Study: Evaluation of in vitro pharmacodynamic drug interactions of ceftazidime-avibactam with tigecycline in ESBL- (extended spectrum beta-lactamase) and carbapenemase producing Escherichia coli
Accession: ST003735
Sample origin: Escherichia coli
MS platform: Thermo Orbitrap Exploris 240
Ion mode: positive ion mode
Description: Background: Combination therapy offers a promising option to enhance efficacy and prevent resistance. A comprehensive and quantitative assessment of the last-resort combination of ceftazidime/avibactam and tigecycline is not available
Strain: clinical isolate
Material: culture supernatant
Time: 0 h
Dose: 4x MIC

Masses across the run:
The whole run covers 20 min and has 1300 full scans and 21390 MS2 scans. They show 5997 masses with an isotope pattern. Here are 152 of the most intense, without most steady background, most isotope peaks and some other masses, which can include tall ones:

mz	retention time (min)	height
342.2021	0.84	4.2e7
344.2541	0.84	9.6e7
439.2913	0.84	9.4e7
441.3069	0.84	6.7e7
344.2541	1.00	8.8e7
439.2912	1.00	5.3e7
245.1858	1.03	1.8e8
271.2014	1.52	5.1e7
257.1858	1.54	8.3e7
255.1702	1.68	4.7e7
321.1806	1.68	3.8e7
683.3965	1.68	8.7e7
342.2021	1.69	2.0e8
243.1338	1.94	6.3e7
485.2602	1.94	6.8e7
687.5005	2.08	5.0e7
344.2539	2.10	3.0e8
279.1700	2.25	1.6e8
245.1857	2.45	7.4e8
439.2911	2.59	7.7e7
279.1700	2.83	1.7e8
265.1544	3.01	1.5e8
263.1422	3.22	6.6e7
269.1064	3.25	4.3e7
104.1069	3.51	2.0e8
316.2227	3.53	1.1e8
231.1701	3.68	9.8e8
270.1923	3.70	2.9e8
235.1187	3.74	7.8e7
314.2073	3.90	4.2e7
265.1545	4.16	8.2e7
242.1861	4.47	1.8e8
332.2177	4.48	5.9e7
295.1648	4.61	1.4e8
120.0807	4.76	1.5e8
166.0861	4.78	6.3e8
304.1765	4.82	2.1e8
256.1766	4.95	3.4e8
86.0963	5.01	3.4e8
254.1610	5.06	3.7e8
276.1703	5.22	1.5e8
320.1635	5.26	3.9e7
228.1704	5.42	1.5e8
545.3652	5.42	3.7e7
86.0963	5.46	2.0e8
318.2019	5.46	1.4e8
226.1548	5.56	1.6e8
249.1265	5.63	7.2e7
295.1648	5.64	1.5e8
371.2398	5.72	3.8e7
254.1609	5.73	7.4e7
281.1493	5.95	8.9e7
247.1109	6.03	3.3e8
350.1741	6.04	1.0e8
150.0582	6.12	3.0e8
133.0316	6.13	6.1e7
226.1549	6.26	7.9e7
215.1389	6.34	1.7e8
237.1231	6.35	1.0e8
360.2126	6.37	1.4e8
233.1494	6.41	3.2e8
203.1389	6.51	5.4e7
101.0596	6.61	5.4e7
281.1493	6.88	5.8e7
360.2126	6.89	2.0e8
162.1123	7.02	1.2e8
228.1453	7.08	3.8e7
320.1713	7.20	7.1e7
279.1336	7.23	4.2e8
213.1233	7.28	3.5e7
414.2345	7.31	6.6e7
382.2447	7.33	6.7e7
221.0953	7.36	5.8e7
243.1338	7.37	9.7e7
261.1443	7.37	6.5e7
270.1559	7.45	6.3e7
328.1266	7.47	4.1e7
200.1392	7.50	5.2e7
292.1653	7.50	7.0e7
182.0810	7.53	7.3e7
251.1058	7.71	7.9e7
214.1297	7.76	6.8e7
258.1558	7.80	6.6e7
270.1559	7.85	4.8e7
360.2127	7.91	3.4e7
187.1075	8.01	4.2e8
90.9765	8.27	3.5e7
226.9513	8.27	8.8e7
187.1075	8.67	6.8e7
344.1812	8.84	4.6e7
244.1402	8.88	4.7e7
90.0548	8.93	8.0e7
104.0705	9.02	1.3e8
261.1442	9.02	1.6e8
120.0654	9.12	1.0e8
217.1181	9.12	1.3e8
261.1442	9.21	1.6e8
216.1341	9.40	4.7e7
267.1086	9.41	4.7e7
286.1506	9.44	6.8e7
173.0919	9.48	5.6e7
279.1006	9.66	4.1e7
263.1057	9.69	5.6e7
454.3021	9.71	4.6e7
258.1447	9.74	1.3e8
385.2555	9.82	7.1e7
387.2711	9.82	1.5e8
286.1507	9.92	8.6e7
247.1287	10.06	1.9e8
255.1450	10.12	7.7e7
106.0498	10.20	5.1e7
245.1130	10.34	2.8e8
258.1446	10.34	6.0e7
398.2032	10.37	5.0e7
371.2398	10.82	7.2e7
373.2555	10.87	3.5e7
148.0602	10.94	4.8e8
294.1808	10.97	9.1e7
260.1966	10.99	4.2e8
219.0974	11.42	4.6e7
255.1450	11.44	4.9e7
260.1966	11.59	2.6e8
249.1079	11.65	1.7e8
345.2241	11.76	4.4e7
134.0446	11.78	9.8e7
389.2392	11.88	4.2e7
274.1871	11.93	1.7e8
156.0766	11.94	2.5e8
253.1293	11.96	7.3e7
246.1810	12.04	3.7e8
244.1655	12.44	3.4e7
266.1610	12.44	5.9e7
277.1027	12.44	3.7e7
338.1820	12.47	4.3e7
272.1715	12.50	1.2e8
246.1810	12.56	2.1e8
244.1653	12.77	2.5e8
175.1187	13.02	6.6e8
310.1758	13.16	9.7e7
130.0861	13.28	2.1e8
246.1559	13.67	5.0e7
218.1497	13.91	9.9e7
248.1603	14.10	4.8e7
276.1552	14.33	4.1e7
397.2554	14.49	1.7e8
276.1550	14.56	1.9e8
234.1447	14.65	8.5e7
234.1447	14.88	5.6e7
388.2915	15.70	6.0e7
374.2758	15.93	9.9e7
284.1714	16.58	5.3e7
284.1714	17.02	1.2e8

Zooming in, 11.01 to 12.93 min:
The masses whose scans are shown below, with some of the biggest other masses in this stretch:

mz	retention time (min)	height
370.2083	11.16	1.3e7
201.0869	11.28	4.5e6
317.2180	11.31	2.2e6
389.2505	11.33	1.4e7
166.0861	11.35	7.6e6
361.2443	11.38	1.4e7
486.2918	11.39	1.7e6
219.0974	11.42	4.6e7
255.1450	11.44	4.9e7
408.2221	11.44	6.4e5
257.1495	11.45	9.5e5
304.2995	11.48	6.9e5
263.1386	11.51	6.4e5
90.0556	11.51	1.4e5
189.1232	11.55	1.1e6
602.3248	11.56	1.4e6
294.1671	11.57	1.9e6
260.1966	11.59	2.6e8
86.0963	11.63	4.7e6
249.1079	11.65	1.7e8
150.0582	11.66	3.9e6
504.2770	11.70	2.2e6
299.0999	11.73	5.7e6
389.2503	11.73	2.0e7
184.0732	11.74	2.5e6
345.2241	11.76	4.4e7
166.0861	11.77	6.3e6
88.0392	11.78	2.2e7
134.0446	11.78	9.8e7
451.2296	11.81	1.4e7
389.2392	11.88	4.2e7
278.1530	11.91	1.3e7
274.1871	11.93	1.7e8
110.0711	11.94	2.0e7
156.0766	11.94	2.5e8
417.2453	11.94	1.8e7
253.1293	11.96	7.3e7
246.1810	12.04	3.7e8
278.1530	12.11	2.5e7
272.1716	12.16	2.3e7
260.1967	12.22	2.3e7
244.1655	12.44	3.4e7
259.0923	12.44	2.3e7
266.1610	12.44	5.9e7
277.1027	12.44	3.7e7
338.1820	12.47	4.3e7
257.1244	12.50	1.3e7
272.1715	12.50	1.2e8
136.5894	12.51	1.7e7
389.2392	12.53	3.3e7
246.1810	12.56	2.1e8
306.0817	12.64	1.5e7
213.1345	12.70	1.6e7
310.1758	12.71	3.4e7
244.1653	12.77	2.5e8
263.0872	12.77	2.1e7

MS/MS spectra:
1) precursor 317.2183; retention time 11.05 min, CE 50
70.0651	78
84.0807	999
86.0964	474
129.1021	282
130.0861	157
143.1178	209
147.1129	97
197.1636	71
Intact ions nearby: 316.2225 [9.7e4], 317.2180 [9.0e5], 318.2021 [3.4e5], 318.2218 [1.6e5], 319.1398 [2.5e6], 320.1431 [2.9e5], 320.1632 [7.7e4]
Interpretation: Tentatively glycylisoleucyllysine, CCC(C)C(NC(=O)CN)C(=O)NC(CCCCN)C(=O)O or a related isomer (C14H28N4O4, [M+H]+). Confidence 0.52.
Chance of each structure for C14H28N4O4 [M+H]+: 0.09 glycylisoleucyllysine, CCC(C)C(NC(=O)CN)C(=O)NC(CCCCN)C(=O)O; 0.04 glycylleucyllysine, CC(C)CC(NC(=O)CN)C(=O)NC(CCCCN)C(=O)O; 0.87 none of these
Peak formulas, by exact mass: m/z 70.0651 C4H8N+; m/z 84.0807 C5H10N+; m/z 86.0964 C5H12N+; m/z 129.1021 C6H13N2O+; m/z 130.0861 C6H12NO2+; m/z 143.1178 C7H15N2O+; m/z 147.1129 C6H15N2O2+

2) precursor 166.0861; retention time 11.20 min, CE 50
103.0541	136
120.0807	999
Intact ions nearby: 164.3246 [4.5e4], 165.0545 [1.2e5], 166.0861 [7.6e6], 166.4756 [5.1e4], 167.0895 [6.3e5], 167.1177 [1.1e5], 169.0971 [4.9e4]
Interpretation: [M+H]+ of Phenylalanine (C9H11NO2); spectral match. c1cccc(CC(N)C(=O)O)c1.
Peak formulas, by exact mass: m/z 103.0541 C8H7+ (CH5NO2 lost); m/z 120.0807 C8H10N+ (CH2O2 lost)

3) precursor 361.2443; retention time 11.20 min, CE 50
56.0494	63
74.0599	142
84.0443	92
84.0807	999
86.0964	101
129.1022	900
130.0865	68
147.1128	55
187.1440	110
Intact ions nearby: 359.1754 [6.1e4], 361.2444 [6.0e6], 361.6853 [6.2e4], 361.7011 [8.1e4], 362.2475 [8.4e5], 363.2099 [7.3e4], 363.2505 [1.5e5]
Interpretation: Likely formula C16H32N4O5 ([M+H]+, ion C16H33N4O5+). Confidence 1.00.
Chance of each structure for C16H32N4O5 [M+H]+: 0.27 Thr-Lys-Leu, CC(C)CC(NC(=O)C(CCCCN)NC(=O)C(N)C(C)O)C(=O)O; 0.05 Thr-Lys-Ile, CCC(C)C(NC(=O)C(CCCCN)NC(=O)C(N)C(C)O)C(=O)O; 0.68 none of these
Peak formulas, by exact mass: m/z 56.0494 C3H6N+; m/z 74.0599 C3H8NO+; m/z 84.0443 C4H6NO+; m/z 84.0807 C5H10N+; m/z 86.0964 C5H12N+; m/z 129.1022 C6H13N2O+; m/z 130.0865 C6H12NO2+; m/z 147.1128 C6H15N2O2+; m/z 187.1440 C9H19N2O2+

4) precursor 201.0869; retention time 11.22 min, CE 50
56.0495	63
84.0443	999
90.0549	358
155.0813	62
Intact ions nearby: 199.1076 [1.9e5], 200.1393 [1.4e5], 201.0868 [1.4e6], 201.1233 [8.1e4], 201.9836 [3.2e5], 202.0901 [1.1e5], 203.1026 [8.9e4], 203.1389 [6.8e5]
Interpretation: Ion formula C8H13N2O4+; adduct and structure open. Confidence 1.00.
Chance of each structure: 0.39 2-[[(2S)-5-oxopyrrolidine-2-carbonyl]amino]propanoic acid, CC(NC(=O)C1CCC(=O)N1)C(=O)O as [M+H]+; 0.10 r-glutamyl alanine, CC(NC(=O)C(N)CCC(=O)O)C(=O)O as [M+H-H2O]+; 0.51 none of these
Peak formulas, by exact mass: m/z 56.0495 C3H6N+; m/z 84.0443 C4H6NO+; m/z 90.0549 C3H8NO2+; m/z 155.0813 C7H11N2O2+ (CH2O2 lost)

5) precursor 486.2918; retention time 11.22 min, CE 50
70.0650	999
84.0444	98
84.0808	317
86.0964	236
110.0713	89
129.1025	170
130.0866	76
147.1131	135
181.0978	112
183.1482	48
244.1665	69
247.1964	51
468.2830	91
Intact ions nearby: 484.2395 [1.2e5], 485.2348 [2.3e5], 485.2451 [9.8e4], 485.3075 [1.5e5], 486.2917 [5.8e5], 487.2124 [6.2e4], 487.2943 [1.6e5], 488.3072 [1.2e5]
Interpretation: Likely formula C22H39N5O7 ([M+H]+, ion C22H40N5O7+). Confidence 0.98.
Peak formulas, by exact mass: m/z 70.0650 C4H8N+; m/z 84.0444 C4H6NO+; m/z 84.0808 C5H10N+; m/z 86.0964 C5H12N+; m/z 110.0713 C5H8N3+; m/z 129.1025 C6H13N2O+; m/z 130.0866 C6H12NO2+; m/z 147.1131 C6H15N2O2+; m/z 181.0978 C9H13N2O2+; m/z 183.1482 C10H19N2O+

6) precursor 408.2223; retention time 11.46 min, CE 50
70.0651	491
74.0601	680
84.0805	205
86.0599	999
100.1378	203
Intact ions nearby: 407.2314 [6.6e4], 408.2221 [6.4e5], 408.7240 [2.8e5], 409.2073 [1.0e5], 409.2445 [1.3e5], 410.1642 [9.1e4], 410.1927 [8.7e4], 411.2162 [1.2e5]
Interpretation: Small ions: 86.0599 C4H8NO+, 84.0805 C5H10N+, 74.0601 C3H8NO+, 70.0651 C4H8N+. Tentative formulas, best first: C18H34NO9+ 0.81. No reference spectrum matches.

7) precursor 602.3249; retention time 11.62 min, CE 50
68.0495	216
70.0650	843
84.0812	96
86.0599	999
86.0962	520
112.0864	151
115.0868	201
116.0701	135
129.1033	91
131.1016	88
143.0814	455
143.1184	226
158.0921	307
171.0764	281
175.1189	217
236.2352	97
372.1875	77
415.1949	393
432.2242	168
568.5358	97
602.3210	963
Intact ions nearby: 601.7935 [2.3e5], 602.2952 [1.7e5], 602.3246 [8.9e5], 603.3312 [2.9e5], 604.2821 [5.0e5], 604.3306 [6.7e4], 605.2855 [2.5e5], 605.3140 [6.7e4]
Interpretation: Formula C33H40FN7O3 ([M+H]+), rings plus double bonds: 17. No structure assigned.
Peak formulas, by exact mass: m/z 68.0495 C4H6N+; m/z 70.0650 C4H8N+; m/z 84.0812 C5H10N+; m/z 86.0599 C4H8NO+; m/z 86.0962 C5H12N+; m/z 112.0864 C5H10N3+; m/z 115.0868 C5H11N2O+; m/z 116.0701 C5H10NO2+; m/z 143.0814 C6H11N2O2+; m/z 143.1184 C7H15N2O+; m/z 158.0921 C6H12N3O2+; m/z 171.0764 C7H11N2O3+; m/z 175.1189 C6H15N4O2+; m/z 372.1875 C24H23FN3+; m/z 415.1949 C27H26FNO2+•; m/z 602.3210 C33H41FN7O3+ (precursor)

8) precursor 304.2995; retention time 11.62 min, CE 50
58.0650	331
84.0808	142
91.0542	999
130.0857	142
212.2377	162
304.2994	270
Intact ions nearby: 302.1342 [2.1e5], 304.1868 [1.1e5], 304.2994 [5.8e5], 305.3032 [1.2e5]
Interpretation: Ion formula C21H38N+; adduct and structure open. Confidence 1.00.
Peak formulas, by exact mass: m/z 58.0650 C3H8N+; m/z 84.0808 C5H10N+; m/z 91.0542 C7H7+; m/z 212.2377 C14H30N+ (C7H8 lost); m/z 304.2994 C21H38N+ (precursor)

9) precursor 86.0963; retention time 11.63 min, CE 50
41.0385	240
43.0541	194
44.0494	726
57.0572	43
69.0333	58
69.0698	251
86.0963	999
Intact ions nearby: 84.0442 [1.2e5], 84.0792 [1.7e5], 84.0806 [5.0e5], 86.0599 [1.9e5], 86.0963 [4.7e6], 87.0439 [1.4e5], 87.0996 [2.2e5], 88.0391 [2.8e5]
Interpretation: Ion formula C5H12N+; adduct and structure open. Possibly formed in the source. Confidence 1.00.
Peak formulas, by exact mass: m/z 41.0385 C3H5+ (C2H7N lost); m/z 43.0541 C3H7+ (C2H5N lost); m/z 44.0494 C2H6N+ (C3H6 lost); m/z 69.0698 C5H9+ (NH3 lost); m/z 86.0963 C5H12N+ (precursor)

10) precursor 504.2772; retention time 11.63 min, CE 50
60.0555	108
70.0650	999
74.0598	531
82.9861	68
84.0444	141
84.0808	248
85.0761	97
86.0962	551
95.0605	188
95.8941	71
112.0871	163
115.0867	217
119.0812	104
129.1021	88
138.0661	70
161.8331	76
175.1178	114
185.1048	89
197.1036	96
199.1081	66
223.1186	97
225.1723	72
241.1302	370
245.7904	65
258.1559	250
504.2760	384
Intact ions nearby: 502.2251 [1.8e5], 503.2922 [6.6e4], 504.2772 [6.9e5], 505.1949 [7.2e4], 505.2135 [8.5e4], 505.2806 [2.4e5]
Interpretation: Ion formula C20H38N7O8+; adduct and structure open. Confidence 1.00.
Peak formulas, by exact mass: m/z 70.0650 C4H8N+; m/z 74.0598 C3H8NO+; m/z 84.0444 C4H6NO+; m/z 84.0808 C5H10N+; m/z 85.0761 C4H9N2+; m/z 86.0962 C5H12N+; m/z 95.0605 C5H7N2+; m/z 112.0871 C5H10N3+; m/z 115.0867 C5H11N2O+; m/z 119.0812 C4H11N2O2+; m/z 129.1021 C6H13N2O+; m/z 138.0661 C6H8N3O+; m/z 197.1036 C8H13N4O2+; m/z 199.1081 C9H15N2O3+; m/z 223.1186 C10H15N4O2+; m/z 241.1302 C10H17N4O3+; m/z 258.1559 C10H20N5O3+; m/z 504.2760 C20H38N7O8+ (precursor)

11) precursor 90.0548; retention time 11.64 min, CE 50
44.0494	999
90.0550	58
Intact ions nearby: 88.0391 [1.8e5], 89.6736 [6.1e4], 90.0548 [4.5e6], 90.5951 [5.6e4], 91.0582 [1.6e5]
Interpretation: Ion formula C3H8NO2+; adduct and structure open. Possibly formed in the source. Confidence 1.00.
Peak formulas, by exact mass: m/z 44.0494 C2H6N+ (CH2O2 lost); m/z 90.0550 C3H8NO2+ (precursor)

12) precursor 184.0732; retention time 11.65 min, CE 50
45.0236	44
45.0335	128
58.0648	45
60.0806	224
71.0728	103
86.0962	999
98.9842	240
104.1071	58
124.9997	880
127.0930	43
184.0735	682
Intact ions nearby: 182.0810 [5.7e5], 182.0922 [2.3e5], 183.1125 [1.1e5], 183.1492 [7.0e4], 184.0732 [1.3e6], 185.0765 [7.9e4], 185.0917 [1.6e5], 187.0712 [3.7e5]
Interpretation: Ion formula C5H15NO4P+; adduct and structure open. Confidence 1.00.
Peak formulas, by exact mass: m/z 45.0335 C2H5O+; m/z 58.0648 C3H8N+; m/z 60.0806 C3H10N+; m/z 86.0962 C5H12N+ (H3PO4 lost); m/z 98.9842 H4O4P+ (C5H11N lost); m/z 104.1071 C5H14NO+ (HPO3 lost); m/z 124.9997 C2H6O4P+ (C3H9N lost); m/z 184.0735 C5H15NO4P+ (precursor)

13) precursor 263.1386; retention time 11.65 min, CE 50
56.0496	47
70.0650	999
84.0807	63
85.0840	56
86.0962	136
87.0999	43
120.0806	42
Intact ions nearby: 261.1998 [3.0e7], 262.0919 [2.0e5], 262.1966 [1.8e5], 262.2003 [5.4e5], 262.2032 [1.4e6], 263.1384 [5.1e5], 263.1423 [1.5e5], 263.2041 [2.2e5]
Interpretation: Likely formula C14H18N2O3 ([M+H]+, ion C14H19N2O3+). Confidence 0.97.
Chance of each structure for C14H18N2O3 [M+H]+: 0.16 Prolylyphenylalanine, O=C(O)C(Cc1ccccc1)NC(=O)C1CCCN1; 0.84 none of these
Peak formulas, by exact mass: m/z 56.0496 C3H6N+; m/z 70.0650 C4H8N+; m/z 84.0807 C5H10N+; m/z 86.0962 C5H12N+; m/z 120.0806 C8H10N+

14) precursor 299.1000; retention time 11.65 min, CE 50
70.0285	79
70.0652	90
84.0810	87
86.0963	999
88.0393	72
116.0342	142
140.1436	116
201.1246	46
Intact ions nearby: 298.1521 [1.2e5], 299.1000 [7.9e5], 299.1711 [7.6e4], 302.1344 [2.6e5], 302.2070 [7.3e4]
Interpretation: Likely formula C9H19N2O7P ([M+H]+, ion C9H20N2O7P+). Confidence 0.96. Likely class: Carboxylic acids and derivatives.
Chance of each structure for C9H19N2O7P [M+H]+: 0.19 CCC(C)C(N)C(=O)NC(COP(=O)(O)O)C(=O)O (in silico); 0.04 CC(C)CC(N)C(=O)NC(COP(=O)(O)O)C(=O)O (in silico); 0.77 none of these
Peak formulas, by exact mass: m/z 70.0285 C3H4NO+; m/z 70.0652 C4H8N+; m/z 84.0810 C5H10N+; m/z 86.0963 C5H12N+; m/z 88.0393 C3H6NO2+; m/z 116.0342 C4H6NO3+; m/z 140.1436 C9H18N+

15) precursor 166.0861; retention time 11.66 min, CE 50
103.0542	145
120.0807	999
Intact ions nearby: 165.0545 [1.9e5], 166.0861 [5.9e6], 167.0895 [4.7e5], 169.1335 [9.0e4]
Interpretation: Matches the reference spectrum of Phenylalanine. Formula C9H11NO2, ion [M+H]+, structure NC(Cc1ccccc1)C(=O)O. Stereochemistry is not determined.
Peak formulas, by exact mass: m/z 103.0542 C8H7+ (CH5NO2 lost); m/z 120.0807 C8H10N+ (CH2O2 lost)

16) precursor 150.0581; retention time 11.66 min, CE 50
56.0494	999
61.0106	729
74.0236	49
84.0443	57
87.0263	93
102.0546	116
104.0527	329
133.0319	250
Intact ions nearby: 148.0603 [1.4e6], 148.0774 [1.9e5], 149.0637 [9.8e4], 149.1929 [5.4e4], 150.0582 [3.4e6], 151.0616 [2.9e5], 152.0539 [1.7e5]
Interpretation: Putatively Methionine (C5H11NO2S, [M+H]+): S(C)CCC(N)C(=O)O.
Peak formulas, by exact mass: m/z 56.0494 C3H6N+ (C2H6O2S lost); m/z 61.0106 C2H5S+ (C3H7NO2 lost); m/z 74.0236 C2H4NO2+ (C3H8S lost); m/z 84.0443 C4H6NO+; m/z 87.0263 C4H7S+ (CH5NO2 lost); m/z 102.0546 C4H8NO2+ (CH4S lost); m/z 104.0527 C4H10NS+ (CH2O2 lost); m/z 133.0319 C5H9O2S+ (NH3 lost)

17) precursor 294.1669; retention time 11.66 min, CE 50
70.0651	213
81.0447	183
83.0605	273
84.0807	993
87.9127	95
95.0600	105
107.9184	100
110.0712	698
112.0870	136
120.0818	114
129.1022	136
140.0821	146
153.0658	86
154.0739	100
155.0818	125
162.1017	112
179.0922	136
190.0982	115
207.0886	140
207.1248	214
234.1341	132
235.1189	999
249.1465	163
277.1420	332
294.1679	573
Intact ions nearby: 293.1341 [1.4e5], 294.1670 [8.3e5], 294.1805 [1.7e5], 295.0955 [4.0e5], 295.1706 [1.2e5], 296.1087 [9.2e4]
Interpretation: Likely formula C12H19N7O2 ([M+H]+, ion C12H20N7O2+). Confidence 0.94.
Peak formulas, by exact mass: m/z 70.0651 C4H8N+; m/z 81.0447 C4H5N2+; m/z 83.0605 C4H7N2+; m/z 84.0807 C5H10N+; m/z 95.0600 C5H7N2+; m/z 110.0712 C5H8N3+; m/z 112.0870 C5H10N3+; m/z 129.1022 C6H13N2O+; m/z 140.0821 C6H10N3O+; m/z 153.0658 C7H9N2O2+; m/z 155.0818 C7H11N2O2+; m/z 162.1017 C9H12N3+; m/z 179.0922 C8H11N4O+; m/z 190.0982 C10H12N3O+; m/z 207.1248 C10H15N4O+ (C2H5N3O lost); m/z 234.1341 C11H16N5O+ (CH4N2O lost); m/z 235.1189 C11H15N4O2+ (CH5N3 lost); m/z 249.1465 C11H17N6O+ (CH3NO lost); m/z 294.1679 C12H20N7O2+ (precursor)

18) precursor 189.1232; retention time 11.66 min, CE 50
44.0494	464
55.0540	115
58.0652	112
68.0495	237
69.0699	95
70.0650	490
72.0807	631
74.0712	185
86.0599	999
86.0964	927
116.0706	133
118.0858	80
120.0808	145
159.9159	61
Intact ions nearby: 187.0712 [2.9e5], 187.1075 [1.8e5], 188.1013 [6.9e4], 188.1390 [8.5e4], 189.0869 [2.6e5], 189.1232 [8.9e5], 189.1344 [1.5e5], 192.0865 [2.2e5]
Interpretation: Likely formula C8H16N2O3 ([M+H]+, ion C8H17N2O3+). Confidence 0.93.
Peak formulas, by exact mass: m/z 44.0494 C2H6N+; m/z 55.0540 C4H7+; m/z 58.0652 C3H8N+; m/z 68.0495 C4H6N+; m/z 69.0699 C5H9+; m/z 70.0650 C4H8N+; m/z 72.0807 C4H10N+; m/z 86.0599 C4H8NO+; m/z 86.0964 C5H12N+; m/z 116.0706 C5H10NO2+ (C3H7NO lost); m/z 118.0858 C5H12NO2+ (C3H5NO lost)

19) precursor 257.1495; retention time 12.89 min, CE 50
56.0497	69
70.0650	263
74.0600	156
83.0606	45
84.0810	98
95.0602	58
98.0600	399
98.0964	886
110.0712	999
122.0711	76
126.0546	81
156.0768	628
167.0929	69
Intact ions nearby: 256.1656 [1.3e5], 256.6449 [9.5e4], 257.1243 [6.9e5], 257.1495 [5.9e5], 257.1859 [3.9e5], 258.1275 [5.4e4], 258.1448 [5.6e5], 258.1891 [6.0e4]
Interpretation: Best ion formula, uncertain: C12H21N2O4+. Confidence 0.88. Likely class: Carboxylic acids and derivatives. This scan alone may not settle the call. The spectrum may be mixed.
Peak formulas, by exact mass: m/z 56.0497 C3H6N+; m/z 70.0650 C4H8N+; m/z 74.0600 C3H8NO+; m/z 83.0606 C4H7N2+; m/z 84.0810 C5H10N+; m/z 95.0602 C5H7N2+; m/z 98.0600 C5H8NO+; m/z 98.0964 C6H12N+; m/z 126.0546 C6H8NO2+

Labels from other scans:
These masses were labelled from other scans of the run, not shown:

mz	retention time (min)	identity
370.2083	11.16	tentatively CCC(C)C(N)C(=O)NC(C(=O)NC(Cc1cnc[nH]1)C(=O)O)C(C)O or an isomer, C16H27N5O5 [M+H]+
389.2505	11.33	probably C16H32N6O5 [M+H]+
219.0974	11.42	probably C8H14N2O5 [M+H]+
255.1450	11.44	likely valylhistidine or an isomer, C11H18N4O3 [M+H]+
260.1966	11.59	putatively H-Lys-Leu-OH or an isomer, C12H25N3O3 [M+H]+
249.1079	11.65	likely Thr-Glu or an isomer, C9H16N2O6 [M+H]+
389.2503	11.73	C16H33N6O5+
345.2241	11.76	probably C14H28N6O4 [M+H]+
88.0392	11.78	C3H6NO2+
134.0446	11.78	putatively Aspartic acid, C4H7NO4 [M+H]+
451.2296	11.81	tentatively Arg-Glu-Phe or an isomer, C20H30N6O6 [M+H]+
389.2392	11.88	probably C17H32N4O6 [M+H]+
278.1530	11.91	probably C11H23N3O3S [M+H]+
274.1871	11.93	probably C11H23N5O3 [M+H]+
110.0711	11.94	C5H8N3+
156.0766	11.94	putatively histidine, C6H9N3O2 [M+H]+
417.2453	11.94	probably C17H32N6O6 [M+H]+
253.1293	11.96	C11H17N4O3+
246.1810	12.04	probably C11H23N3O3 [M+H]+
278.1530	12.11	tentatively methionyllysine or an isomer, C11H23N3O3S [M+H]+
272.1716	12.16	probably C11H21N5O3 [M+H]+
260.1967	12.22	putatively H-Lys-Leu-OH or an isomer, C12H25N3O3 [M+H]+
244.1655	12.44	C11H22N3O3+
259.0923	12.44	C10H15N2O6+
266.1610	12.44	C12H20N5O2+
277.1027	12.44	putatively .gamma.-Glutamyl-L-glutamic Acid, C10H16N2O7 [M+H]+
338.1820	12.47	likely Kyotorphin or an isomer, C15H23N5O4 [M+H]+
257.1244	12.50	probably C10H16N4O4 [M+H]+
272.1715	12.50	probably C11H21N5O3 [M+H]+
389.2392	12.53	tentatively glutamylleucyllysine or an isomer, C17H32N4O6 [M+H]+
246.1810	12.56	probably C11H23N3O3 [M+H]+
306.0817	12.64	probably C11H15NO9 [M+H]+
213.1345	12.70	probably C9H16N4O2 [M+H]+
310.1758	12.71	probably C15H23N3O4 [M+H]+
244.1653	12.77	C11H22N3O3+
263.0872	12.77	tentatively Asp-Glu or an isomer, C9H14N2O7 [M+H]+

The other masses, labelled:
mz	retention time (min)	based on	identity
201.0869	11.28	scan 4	C8H13N2O4+
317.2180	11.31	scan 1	tentatively glycylisoleucyllysine or an isomer, C14H28N4O4 [M+H]+
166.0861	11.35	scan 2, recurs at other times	putatively Phenylalanine, C9H11NO2 [M+H]+ (perhaps background, or a peak's tail)
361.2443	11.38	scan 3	probably C16H32N4O5 [M+H]+
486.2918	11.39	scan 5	probably C22H39N5O7 [M+H]+
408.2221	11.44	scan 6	unlabelled
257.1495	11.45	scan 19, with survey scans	probably an isotope peak of 255.1450, and not the ion that its scan alone suggests
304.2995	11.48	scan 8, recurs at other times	C21H38N+ (perhaps background, or a peak's tail)
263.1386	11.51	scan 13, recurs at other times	probably C14H18N2O3 [M+H]+ (perhaps background, or a peak's tail)
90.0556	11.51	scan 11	C3H8NO2+
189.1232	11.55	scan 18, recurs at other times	probably C8H16N2O3 [M+H]+ (perhaps background, or a peak's tail)
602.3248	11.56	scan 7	probably C33H40FN7O3 [M+H]+
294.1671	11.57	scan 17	probably C12H19N7O2 [M+H]+
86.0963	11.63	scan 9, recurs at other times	C5H12N+ (perhaps background, or a peak's tail)
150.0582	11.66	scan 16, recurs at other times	putatively Methionine, C5H11NO2S [M+H]+ (perhaps background, or a peak's tail)
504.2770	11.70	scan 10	C20H38N7O8+
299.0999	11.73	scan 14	probably C9H19N2O7P [M+H]+
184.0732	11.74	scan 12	C5H15NO4P+
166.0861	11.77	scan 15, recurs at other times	putatively Phenylalanine, C9H11NO2 [M+H]+ (perhaps background, or a peak's tail)
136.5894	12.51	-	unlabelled